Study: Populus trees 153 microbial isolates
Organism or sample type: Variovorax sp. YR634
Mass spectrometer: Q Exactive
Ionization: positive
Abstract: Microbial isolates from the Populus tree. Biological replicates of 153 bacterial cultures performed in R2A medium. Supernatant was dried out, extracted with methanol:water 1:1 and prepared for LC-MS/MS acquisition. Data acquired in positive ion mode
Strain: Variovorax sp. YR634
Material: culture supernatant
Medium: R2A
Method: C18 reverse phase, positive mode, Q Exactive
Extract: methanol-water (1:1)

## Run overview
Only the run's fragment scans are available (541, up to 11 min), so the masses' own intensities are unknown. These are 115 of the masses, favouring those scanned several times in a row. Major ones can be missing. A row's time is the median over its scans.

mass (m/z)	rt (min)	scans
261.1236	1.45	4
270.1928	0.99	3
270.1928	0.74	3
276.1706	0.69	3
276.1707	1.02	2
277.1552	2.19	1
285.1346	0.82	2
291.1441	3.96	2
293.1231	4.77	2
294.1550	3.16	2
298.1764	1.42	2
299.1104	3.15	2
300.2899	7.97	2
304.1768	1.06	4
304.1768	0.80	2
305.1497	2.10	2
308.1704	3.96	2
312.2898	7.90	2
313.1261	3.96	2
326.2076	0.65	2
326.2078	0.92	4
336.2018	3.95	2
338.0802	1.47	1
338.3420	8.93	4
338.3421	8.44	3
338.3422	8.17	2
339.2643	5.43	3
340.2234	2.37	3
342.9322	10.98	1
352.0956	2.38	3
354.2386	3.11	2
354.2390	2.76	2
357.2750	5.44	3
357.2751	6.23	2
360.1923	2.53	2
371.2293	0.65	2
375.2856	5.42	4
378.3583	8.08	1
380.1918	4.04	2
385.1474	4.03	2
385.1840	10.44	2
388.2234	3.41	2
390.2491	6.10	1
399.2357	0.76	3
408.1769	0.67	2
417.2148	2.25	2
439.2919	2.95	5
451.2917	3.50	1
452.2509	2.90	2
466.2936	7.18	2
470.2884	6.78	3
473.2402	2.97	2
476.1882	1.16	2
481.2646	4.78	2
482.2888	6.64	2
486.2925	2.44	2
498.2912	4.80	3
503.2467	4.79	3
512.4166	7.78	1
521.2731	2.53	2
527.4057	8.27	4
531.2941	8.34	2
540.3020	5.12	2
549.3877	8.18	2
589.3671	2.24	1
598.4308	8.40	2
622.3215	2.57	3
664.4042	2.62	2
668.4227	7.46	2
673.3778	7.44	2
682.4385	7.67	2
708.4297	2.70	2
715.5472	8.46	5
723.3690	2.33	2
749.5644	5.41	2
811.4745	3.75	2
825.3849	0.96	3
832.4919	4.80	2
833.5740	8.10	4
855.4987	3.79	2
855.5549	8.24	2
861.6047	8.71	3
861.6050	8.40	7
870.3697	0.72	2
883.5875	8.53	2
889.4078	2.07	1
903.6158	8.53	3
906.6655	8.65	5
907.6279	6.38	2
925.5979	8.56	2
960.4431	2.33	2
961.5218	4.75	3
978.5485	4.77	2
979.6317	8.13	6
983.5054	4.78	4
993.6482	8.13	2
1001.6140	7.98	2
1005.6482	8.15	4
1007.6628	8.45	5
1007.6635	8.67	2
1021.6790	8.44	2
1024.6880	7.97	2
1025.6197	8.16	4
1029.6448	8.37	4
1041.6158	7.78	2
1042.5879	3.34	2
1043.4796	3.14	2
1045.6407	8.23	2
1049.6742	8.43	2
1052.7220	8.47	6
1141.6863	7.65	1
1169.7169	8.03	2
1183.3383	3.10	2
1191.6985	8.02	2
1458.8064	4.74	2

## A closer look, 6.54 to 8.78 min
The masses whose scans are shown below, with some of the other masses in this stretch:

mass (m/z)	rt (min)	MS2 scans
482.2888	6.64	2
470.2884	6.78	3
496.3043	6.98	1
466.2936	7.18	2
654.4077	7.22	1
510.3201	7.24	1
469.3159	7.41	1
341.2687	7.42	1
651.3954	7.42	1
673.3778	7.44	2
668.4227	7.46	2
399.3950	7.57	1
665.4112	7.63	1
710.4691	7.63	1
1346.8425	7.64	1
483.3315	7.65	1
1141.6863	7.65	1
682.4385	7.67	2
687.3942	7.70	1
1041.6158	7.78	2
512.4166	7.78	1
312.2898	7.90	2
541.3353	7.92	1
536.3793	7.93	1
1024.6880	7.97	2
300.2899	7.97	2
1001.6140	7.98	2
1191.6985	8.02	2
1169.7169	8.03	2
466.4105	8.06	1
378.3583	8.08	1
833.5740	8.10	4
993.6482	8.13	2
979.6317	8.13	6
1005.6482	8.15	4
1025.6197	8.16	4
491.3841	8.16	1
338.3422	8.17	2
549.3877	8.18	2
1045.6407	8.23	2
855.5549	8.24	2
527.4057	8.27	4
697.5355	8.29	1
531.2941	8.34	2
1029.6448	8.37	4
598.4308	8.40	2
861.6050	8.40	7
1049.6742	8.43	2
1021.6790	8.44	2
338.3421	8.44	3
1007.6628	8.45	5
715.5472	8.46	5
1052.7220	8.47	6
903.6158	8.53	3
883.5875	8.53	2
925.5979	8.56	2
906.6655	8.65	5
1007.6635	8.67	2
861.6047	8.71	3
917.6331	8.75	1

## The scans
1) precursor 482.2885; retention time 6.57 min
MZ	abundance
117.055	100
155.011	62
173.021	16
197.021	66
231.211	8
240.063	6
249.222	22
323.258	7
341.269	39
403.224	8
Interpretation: Ion formula C22H45NO8P+; adduct and structure open. Class: Glycerophospholipids.
Peak assignments: 117.055: C5H9O3+; 155.011: C3H8O5P+; 173.021: C3H10O6P+; 197.021: C5H10O6P+; 231.211: C17H27+; 240.063: C7H15NO6P+; 249.222: C17H29O+; 323.258: C20H35O3+; 341.269: C20H37O4+; 403.224: C20H36O6P+

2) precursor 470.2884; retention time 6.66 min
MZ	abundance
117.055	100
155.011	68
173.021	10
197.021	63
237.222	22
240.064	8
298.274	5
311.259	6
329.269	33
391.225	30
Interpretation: Ion formula C21H45NO8P+; adduct and structure open. Class: Glycerophospholipids.
Peak assignments: 117.055: C5H9O3+; 155.011: C3H8O5P+; 173.021: C3H10O6P+; 197.021: C5H10O6P+; 237.222: C16H29O+; 240.064: C7H15NO6P+; 298.274: C18H36NO2+; 311.259: C19H35O3+; 329.269: C19H37O4+; 391.225: C19H36O6P+

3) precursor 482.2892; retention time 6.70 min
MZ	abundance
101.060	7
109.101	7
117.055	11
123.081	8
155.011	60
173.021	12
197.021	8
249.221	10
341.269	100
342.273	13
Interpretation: Ion formula C22H45NO8P+; adduct and structure open.
Peak assignments: 101.060: C5H9O2+; 109.101: C8H13+; 117.055: C5H9O3+; 123.081: C8H11O+; 155.011: C3H8O5P+; 173.021: C3H10O6P+; 197.021: C5H10O6P+; 249.221: C17H29O+; 341.269: C20H37O4+

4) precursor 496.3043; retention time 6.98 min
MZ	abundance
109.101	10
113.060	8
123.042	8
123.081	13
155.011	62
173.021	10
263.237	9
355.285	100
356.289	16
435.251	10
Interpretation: Ion formula C23H47NO8P+; adduct and structure open. Class: Glycerophospholipids.
Peak assignments: 109.101: C8H13+; 113.060: C6H9O2+; 123.081: C8H11O+; 155.011: C3H8O5P+; 173.021: C3H10O6P+; 263.237: C18H31O+; 355.285: C21H39O4+; 435.251: C21H40O7P+

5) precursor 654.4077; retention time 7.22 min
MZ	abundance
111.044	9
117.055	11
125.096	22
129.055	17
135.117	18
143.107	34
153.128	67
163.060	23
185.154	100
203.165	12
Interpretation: Ion C31H60NO13+, likely [M+NH4]+ of C31H56O13; structure open.
Peak assignments: 111.044: C6H7O2+; 117.055: C5H9O3+; 125.096: C8H13O+; 129.055: C6H9O3+; 135.117: C10H15+; 143.107: C8H15O2+; 153.128: C10H17O+; 163.060: C6H11O5+; 185.154: C11H21O2+; 203.165: C11H23O3+

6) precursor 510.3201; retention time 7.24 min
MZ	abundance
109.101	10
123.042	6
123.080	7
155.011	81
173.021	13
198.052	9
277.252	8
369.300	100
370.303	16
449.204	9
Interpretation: Ion formula probably C24H49NO8P+.
Peak assignments: 109.101: C8H13+; 123.080: C8H11O+; 155.011: C3H8O5P+; 173.021: C3H10O6P+; 198.052: C5H13NO5P+; 277.252: C19H33O+; 369.300: C22H41O4+

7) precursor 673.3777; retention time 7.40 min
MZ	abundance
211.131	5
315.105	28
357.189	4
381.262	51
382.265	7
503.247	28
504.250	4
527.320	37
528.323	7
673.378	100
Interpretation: [M+Na]+ of C32H58O13; a weak lead is Rha-Rha-C10-C10, CCCCCCCC(CC(=O)O)OC(=O)CC(CCCCCCC)OC1OC(C)C(O)C(O)C1OC1OC(C)C(O)C(O)C1O or something close to it. Class: Fatty Acyls.
Peak assignments: 211.131: C10H20NaO3+; 315.105: C12H20NaO8+; 357.189: C16H30NaO7+; 381.262: C20H38NaO5+; 503.247: C22H40NaO11+; 527.320: C26H48NaO9+; 673.378: C32H58NaO13+ precursor

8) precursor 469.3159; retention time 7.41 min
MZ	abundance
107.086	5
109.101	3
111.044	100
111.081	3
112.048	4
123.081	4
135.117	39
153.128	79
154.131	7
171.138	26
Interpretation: Ion formula C26H45O7+; adduct and structure open.
Peak assignments: 107.086: C8H11+; 111.044: C6H7O2+; 123.081: C8H11O+; 135.117: C10H15+; 153.128: C10H17O+; 171.138: C10H19O2+

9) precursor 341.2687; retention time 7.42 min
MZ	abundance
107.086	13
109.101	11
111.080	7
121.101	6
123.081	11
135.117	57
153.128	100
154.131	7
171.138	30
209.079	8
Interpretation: Ion formula C20H37O4+; adduct and structure open.
Peak assignments: 107.086: C8H11+; 109.101: C8H13+; 111.080: C7H11O+; 121.101: C9H13+; 123.081: C8H11O+; 135.117: C10H15+; 153.128: C10H17O+; 171.138: C10H19O2+

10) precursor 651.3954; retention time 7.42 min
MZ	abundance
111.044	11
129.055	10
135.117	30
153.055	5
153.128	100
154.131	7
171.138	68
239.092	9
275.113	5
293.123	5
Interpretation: Comes out with scan 7, and together they fit one molecule, C32H58O13, as [M+Na]+ there and [M+H]+ here. That would make the ion C32H59O13+.
Peak assignments: 111.044: C6H7O2+; 129.055: C6H9O3+; 135.117: C10H15+; 153.055: C8H9O3+; 153.128: C10H17O+; 171.138: C10H19O2+; 239.092: C12H15O5+; 275.113: C12H19O7+; 293.123: C12H21O8+

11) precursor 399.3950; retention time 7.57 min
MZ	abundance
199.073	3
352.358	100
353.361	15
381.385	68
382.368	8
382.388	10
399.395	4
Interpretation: Ion C24H51N2O2+, likely [M+H]+ of C24H50N2O2; structure open. Class: Fatty Acyls.
Peak assignments: 352.358: C23H46NO+; 381.385: C24H49N2O+; 382.368: C24H48NO2+; 399.395: C24H51N2O2+ precursor

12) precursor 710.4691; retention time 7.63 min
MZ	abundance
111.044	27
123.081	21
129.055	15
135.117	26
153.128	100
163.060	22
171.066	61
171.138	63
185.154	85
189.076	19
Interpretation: Ion C35H68NO13+, likely [M+NH4]+ of C35H64O13; structure open.
Peak assignments: 111.044: C6H7O2+; 123.081: C8H11O+; 129.055: C6H9O3+; 135.117: C10H15+; 153.128: C10H17O+; 163.060: C6H11O5+; 171.066: C8H11O4+; 171.138: C10H19O2+; 185.154: C11H21O2+; 189.076: C8H13O5+

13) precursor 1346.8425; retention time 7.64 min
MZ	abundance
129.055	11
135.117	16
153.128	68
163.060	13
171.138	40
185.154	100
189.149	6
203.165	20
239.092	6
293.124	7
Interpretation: Ion C66H124NO26+, likely [2M+NH4]+ of C33H60O13; structure open. This ion alone may not settle the call.
Peak assignments: 129.055: C6H9O3+; 135.117: C10H15+; 153.128: C10H17O+; 163.060: C6H11O5+; 171.138: C10H19O2+; 185.154: C11H21O2+; 189.149: C10H21O3+; 203.165: C11H23O3+; 239.092: C12H15O5+; 293.124: C12H21O8+

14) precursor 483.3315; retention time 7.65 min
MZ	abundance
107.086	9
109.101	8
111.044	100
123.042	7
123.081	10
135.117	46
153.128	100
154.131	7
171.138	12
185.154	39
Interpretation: Ion formula C27H47O7+; adduct and structure open. Class: Fatty Acyls.
Peak assignments: 107.086: C8H11+; 109.101: C8H13+; 111.044: C6H7O2+; 123.081: C8H11O+; 135.117: C10H15+; 153.128: C10H17O+; 171.138: C10H19O2+; 185.154: C11H21O2+

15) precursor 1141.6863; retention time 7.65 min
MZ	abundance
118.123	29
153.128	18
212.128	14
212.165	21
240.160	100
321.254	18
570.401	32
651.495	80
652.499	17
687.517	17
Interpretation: Fragments with one fitting formula: 153.128 C10H17O+, 118.123 C6H16NO+. Formula: undetermined. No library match.

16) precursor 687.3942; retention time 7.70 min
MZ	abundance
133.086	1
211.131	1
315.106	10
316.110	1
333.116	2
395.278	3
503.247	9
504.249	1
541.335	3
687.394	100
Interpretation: Ion C33H60NaO13+, likely [M+Na]+ of C33H60O13; structure open. Class: Fatty Acyls.
Peak assignments: 133.086: C6H13O3+; 211.131: C10H20NaO3+; 315.106: C12H20NaO8+; 333.116: C12H22NaO9+; 395.278: C21H40NaO5+; 541.335: C27H50NaO9+; 687.394: C33H60NaO13+ precursor
Possible structures for C33H60O13 [M+Na]+ (probability): CCCCCCCCC(CC(=O)O)OC(=O)CC(CCCCCCC)OC1OC(C)C(O)C(O)C1OC1OC(C)C(O)C(O)C1O (in silico) (0.14); CCCCCCCC(CC(=O)OC)OC(=O)CC(CCCCCCC)OC1OC(C)C(O)C(O)C1OC1OC(C)C(O)C(O)C1O (in silico) (0.05); other (0.81)

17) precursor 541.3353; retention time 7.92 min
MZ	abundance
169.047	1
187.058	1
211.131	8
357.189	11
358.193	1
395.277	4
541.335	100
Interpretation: Ion C27H50NaO9+, likely [M+Na]+ of C27H50O9; structure open. Class: Fatty Acyls.
Peak assignments: 169.047: C6H10NaO4+; 187.058: C6H12NaO5+; 211.131: C10H20NaO3+; 357.189: C16H30NaO7+; 395.277: C21H40NaO5+; 541.335: C27H50NaO9+ precursor
Possible structures for C27H50O9 [M+Na]+ (probability): CCCCCCCCC(CC(=O)O)OC(=O)CC(CCCCCCC)OC1OC(C)C(O)C(O)C1O (in silico) (0.14); CCCCCCCC(CC(=O)OC)OC(=O)CC(CCCCCCC)OC1OC(C)C(O)C(O)C1O (in silico) (0.05); other (0.81)

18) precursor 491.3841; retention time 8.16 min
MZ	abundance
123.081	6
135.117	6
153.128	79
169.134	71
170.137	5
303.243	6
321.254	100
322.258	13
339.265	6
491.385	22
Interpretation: Ion formula C29H51N2O4+; adduct and structure open. This ion alone may not settle the call.
Peak assignments: 123.081: C8H11O+; 135.117: C10H15+; 153.128: C10H17O+; 169.134: C9H17N2O+; 303.243: C19H31N2O+; 321.254: C19H33N2O2+; 339.265: C19H35N2O3+; 491.385: C29H51N2O4+ precursor

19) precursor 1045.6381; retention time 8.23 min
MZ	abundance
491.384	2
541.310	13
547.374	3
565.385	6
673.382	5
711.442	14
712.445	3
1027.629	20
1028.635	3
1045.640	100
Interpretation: Ion formula C48H86N12NaO12+; adduct and structure open.
Peak assignments: 1027.629: C48H84N12NaO11+; 1028.635: C48H85N12NaO11+•; 1045.640: C48H86N12NaO12+ precursor

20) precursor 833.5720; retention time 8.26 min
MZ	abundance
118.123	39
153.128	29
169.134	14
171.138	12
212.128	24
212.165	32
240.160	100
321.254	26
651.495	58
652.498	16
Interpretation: Ion C43H81N2O13+, likely [M+H]+ of C43H80N2O13; structure open.
Peak assignments: 118.123: C6H16NO+; 153.128: C10H17O+; 169.134: C9H17N2O+; 171.138: C10H19O2+; 212.128: C11H18NO3+; 212.165: C12H22NO2+; 240.160: C13H22NO3+; 321.254: C19H33N2O2+; 651.495: C37H67N2O7+

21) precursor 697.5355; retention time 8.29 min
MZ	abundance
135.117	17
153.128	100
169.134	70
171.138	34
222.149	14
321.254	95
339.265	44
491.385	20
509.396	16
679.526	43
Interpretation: Ion formula probably C39H73N2O8+. This ion alone may not settle the call.
Peak assignments: 135.117: C10H15+; 153.128: C10H17O+; 169.134: C9H17N2O+; 171.138: C10H19O2+; 222.149: C13H20NO2+; 321.254: C19H33N2O2+; 339.265: C19H35N2O3+; 491.385: C29H51N2O4+; 509.396: C29H53N2O5+; 679.526: C39H71N2O7+

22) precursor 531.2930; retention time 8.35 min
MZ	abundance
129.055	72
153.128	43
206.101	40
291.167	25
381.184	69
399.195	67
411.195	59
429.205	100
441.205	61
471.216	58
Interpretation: Fragments with one fitting formula: 153.128 C10H17O+, 129.055 C6H9O3+. Formula: undetermined. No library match.

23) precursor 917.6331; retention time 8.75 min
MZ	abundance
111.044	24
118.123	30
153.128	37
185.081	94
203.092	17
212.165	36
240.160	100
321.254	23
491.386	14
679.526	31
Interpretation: Fragments with one fitting formula: 153.128 C10H17O+, 118.123 C6H16NO+, 111.044 C6H7O2+. Formula: undetermined. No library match.

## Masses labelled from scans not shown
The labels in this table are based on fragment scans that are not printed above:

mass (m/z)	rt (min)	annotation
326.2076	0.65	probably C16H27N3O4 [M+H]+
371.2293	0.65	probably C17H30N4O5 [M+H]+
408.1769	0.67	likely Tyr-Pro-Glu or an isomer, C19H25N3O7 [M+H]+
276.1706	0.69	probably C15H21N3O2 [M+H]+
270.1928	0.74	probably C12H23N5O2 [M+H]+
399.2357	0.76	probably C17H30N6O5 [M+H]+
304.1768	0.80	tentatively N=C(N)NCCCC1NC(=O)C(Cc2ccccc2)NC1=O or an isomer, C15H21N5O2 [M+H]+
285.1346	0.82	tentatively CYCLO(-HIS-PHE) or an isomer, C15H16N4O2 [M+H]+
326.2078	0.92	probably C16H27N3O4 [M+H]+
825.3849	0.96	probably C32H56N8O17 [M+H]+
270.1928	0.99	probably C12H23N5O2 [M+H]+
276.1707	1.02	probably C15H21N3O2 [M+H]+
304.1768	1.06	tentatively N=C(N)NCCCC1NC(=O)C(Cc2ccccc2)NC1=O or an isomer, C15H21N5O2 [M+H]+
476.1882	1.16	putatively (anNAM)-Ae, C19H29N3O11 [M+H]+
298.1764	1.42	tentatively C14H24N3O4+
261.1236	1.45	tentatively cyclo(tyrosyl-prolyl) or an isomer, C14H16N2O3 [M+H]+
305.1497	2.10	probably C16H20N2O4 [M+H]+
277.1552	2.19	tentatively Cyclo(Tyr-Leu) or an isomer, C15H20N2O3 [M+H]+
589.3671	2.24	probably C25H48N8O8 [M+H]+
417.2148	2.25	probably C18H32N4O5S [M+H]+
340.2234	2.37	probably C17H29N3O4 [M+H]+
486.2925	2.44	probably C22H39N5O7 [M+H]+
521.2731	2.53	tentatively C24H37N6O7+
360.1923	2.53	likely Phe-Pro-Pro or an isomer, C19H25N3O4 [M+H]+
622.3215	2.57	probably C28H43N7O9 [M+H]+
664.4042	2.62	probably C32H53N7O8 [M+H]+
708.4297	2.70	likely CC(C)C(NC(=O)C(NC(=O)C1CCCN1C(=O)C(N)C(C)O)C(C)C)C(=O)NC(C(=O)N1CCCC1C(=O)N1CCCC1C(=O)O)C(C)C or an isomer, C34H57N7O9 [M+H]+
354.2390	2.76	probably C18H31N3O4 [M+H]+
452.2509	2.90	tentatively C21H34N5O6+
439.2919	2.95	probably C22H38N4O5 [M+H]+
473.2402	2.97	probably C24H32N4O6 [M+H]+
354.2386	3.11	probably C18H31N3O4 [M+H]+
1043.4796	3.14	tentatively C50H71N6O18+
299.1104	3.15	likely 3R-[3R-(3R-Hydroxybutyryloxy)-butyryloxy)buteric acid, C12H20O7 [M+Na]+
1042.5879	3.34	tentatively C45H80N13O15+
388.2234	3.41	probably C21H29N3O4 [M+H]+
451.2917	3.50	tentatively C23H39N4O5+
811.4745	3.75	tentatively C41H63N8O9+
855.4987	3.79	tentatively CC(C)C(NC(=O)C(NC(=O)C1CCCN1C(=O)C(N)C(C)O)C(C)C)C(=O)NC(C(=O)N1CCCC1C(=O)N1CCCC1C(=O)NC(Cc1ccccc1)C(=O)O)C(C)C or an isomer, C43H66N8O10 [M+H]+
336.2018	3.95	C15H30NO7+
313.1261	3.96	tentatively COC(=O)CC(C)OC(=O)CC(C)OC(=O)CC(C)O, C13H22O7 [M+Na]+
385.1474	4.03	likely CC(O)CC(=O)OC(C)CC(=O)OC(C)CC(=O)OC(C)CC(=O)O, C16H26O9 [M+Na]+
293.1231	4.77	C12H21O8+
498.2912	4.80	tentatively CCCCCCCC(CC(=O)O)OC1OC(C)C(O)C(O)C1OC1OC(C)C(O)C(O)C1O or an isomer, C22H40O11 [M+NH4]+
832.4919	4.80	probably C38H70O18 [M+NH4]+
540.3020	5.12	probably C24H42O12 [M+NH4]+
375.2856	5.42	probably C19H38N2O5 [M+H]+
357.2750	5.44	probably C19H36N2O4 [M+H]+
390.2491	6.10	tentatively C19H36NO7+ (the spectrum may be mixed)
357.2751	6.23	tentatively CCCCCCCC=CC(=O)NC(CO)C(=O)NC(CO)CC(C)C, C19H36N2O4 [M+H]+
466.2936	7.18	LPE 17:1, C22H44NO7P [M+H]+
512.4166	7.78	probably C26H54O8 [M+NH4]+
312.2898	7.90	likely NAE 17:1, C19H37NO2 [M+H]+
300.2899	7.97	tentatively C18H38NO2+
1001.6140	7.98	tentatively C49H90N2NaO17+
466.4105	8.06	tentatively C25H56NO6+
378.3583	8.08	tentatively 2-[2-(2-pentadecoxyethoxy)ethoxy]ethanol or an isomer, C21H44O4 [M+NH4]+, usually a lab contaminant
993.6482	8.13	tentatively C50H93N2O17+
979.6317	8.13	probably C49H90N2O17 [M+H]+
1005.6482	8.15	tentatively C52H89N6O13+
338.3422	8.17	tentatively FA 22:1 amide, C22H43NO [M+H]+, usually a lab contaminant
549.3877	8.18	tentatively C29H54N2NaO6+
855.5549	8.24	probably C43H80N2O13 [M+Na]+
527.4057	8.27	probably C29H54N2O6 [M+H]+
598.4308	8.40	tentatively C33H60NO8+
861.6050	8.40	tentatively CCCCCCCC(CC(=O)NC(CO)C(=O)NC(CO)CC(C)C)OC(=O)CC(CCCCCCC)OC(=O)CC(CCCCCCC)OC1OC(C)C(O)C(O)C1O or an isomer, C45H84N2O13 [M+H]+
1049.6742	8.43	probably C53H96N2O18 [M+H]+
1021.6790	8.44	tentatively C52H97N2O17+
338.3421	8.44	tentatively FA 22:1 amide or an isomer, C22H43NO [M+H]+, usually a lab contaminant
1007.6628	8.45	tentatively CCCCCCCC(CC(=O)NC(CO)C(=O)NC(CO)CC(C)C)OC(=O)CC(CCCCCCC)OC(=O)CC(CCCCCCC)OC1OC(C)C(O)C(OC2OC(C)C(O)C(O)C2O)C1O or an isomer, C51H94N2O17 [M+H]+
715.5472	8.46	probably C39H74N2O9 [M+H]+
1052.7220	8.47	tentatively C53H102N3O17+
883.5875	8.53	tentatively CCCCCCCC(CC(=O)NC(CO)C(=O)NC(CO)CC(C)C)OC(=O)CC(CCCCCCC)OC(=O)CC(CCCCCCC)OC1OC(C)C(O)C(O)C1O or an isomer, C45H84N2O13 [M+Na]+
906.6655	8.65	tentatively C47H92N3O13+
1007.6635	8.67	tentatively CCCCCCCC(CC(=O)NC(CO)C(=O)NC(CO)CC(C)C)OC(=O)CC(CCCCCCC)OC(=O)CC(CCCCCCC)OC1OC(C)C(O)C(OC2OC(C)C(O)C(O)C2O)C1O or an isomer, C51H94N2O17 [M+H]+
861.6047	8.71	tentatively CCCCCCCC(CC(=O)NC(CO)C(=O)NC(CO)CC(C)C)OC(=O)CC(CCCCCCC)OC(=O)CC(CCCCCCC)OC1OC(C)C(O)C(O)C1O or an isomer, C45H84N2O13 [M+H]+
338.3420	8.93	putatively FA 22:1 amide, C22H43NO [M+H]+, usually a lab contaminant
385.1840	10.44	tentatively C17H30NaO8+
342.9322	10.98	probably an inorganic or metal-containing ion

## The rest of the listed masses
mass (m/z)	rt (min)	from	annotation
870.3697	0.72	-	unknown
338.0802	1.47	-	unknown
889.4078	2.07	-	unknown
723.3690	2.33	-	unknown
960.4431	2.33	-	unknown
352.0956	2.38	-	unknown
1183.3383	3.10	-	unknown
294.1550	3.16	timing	probably [M+NH4]+ of the molecule that gives 299.1104 (C12H20O7)
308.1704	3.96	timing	probably [M+NH4]+ of the molecule that gives 313.1261 (tentatively COC(=O)CC(C)OC(=O)CC(C)OC(=O)CC(C)O)
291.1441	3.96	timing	probably [M+H]+ of the molecule that gives 313.1261 (tentatively COC(=O)CC(C)OC(=O)CC(C)OC(=O)CC(C)O)
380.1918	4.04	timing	probably [M+NH4]+ of the molecule that gives 385.1474 (C16H26O9)
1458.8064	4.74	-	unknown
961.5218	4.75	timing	probably [2M+H]+ of the molecule that gives 498.2912 (C22H40O11)
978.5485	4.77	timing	probably [2M+NH4]+ of the molecule that gives 498.2912 (C22H40O11)
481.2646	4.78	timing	probably [M+H]+ of the molecule that gives 498.2912 (C22H40O11)
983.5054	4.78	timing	probably [2M+Na]+ of the molecule that gives 498.2912 (C22H40O11)
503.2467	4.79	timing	probably [M+Na]+ of the molecule that gives 498.2912 (C22H40O11)
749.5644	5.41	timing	probably [2M+H]+ of the molecule that gives 375.2856 (C19H38N2O5)
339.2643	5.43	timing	probably [M+H-2H2O]+ of the molecule that gives 375.2856 (C19H38N2O5)
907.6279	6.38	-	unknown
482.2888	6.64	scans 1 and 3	C22H45NO8P+
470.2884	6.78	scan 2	C21H45NO8P+
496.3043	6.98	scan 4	C23H47NO8P+
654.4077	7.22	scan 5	probably C31H56O13 [M+NH4]+
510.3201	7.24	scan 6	tentatively C24H49NO8P+
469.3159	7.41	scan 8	C26H45O7+
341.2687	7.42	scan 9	C20H37O4+
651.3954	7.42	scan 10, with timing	probably [M+H]+ of the molecule that gives 673.3778 (tentatively Rha-Rha-C10-C10 or an isomer)
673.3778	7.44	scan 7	tentatively Rha-Rha-C10-C10 or an isomer, C32H58O13 [M+Na]+
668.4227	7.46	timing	probably [M+NH4]+ of the molecule that gives 673.3778 (tentatively Rha-Rha-C10-C10 or an isomer)
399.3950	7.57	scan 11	probably C24H50N2O2 [M+H]+
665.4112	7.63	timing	probably [M+H]+ of the molecule that gives 687.3942 (C33H60O13)
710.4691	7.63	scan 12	probably C35H64O13 [M+NH4]+
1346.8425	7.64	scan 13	probably C33H60O13 [2M+NH4]+
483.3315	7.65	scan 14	C27H47O7+
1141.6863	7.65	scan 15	unknown
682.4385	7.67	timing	probably [M+NH4]+ of the molecule that gives 687.3942 (C33H60O13)
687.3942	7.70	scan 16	probably C33H60O13 [M+Na]+
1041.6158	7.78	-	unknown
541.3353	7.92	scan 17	probably C27H50O9 [M+Na]+
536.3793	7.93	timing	probably [M+NH4]+ of the molecule that gives 541.3353 (C27H50O9)
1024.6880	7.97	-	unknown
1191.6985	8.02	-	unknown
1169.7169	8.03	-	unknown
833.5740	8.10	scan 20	probably C43H80N2O13 [M+H]+
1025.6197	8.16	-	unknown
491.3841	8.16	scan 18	probably C29H51N2O4+
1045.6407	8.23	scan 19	C48H86N12NaO12+
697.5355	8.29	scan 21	tentatively C39H73N2O8+
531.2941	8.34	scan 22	unknown
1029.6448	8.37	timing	probably [M+Na]+ of the molecule that gives 1007.6628 (C51H94N2O17)
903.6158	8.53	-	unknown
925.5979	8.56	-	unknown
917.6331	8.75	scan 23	unknown

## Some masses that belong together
- At 3.15 min, 2 masses probably come from one molecule, likely 3R-[3R-(3R-Hydroxybutyryloxy)-butyryloxy)buteric acid (C12H20O7): 299.1104 [M+Na]+ and 294.1550 [M+NH4]+.
- At 3.96 min, 3 masses probably come from one molecule, tentatively COC(=O)CC(C)OC(=O)CC(C)OC(=O)CC(C)O (C13H22O7): 313.1261 [M+Na]+, 291.1441 [M+H]+ and 308.1704 [M+NH4]+.
- At 4.03 min, 2 masses probably come from one molecule, likely CC(O)CC(=O)OC(C)CC(=O)OC(C)CC(=O)OC(C)CC(=O)O (C16H26O9): 385.1474 [M+Na]+ and 380.1918 [M+NH4]+.
- At 4.80 min, 6 masses probably come from one molecule, tentatively CCCCCCCC(CC(=O)O)OC1OC(C)C(O)C(O)C1OC1OC(C)C(O)C(O)C1O or an isomer (C22H40O11): 498.2912 [M+NH4]+, 481.2646 [M+H]+, 503.2467 [M+Na]+, 961.5218 [2M+H]+, 983.5054 [2M+Na]+ and 978.5485 [2M+NH4]+.
- At 5.42 min, 3 masses probably come from one molecule, C19H38N2O5: 375.2856 [M+H]+, 339.2643 [M+H-2H2O]+ and 749.5644 [2M+H]+.
- At 7.44 min, 3 masses probably come from one molecule, tentatively Rha-Rha-C10-C10 or an isomer (C32H58O13): 673.3778 [M+Na]+, 651.3954 [M+H]+ and 668.4227 [M+NH4]+.
- At 7.70 min, 3 masses probably come from one molecule, C33H60O13: 687.3942 [M+Na]+, 665.4112 [M+H]+ and 682.4385 [M+NH4]+.
- At 7.92 min, 2 masses probably come from one molecule, C27H50O9: 541.3353 [M+Na]+ and 536.3793 [M+NH4]+.
- At 8.45 min, 2 masses probably come from one molecule, tentatively CCCCCCCC(CC(=O)NC(CO)C(=O)NC(CO)CC(C)C)OC(=O)CC(CCCCCCC)OC(=O)CC(CCCCCCC)OC1OC(C)C(O)C(OC2OC(C)C(O)C(O)C2O)C1O or an isomer (C51H94N2O17): 1007.6628 [M+H]+ and 1029.6448 [M+Na]+.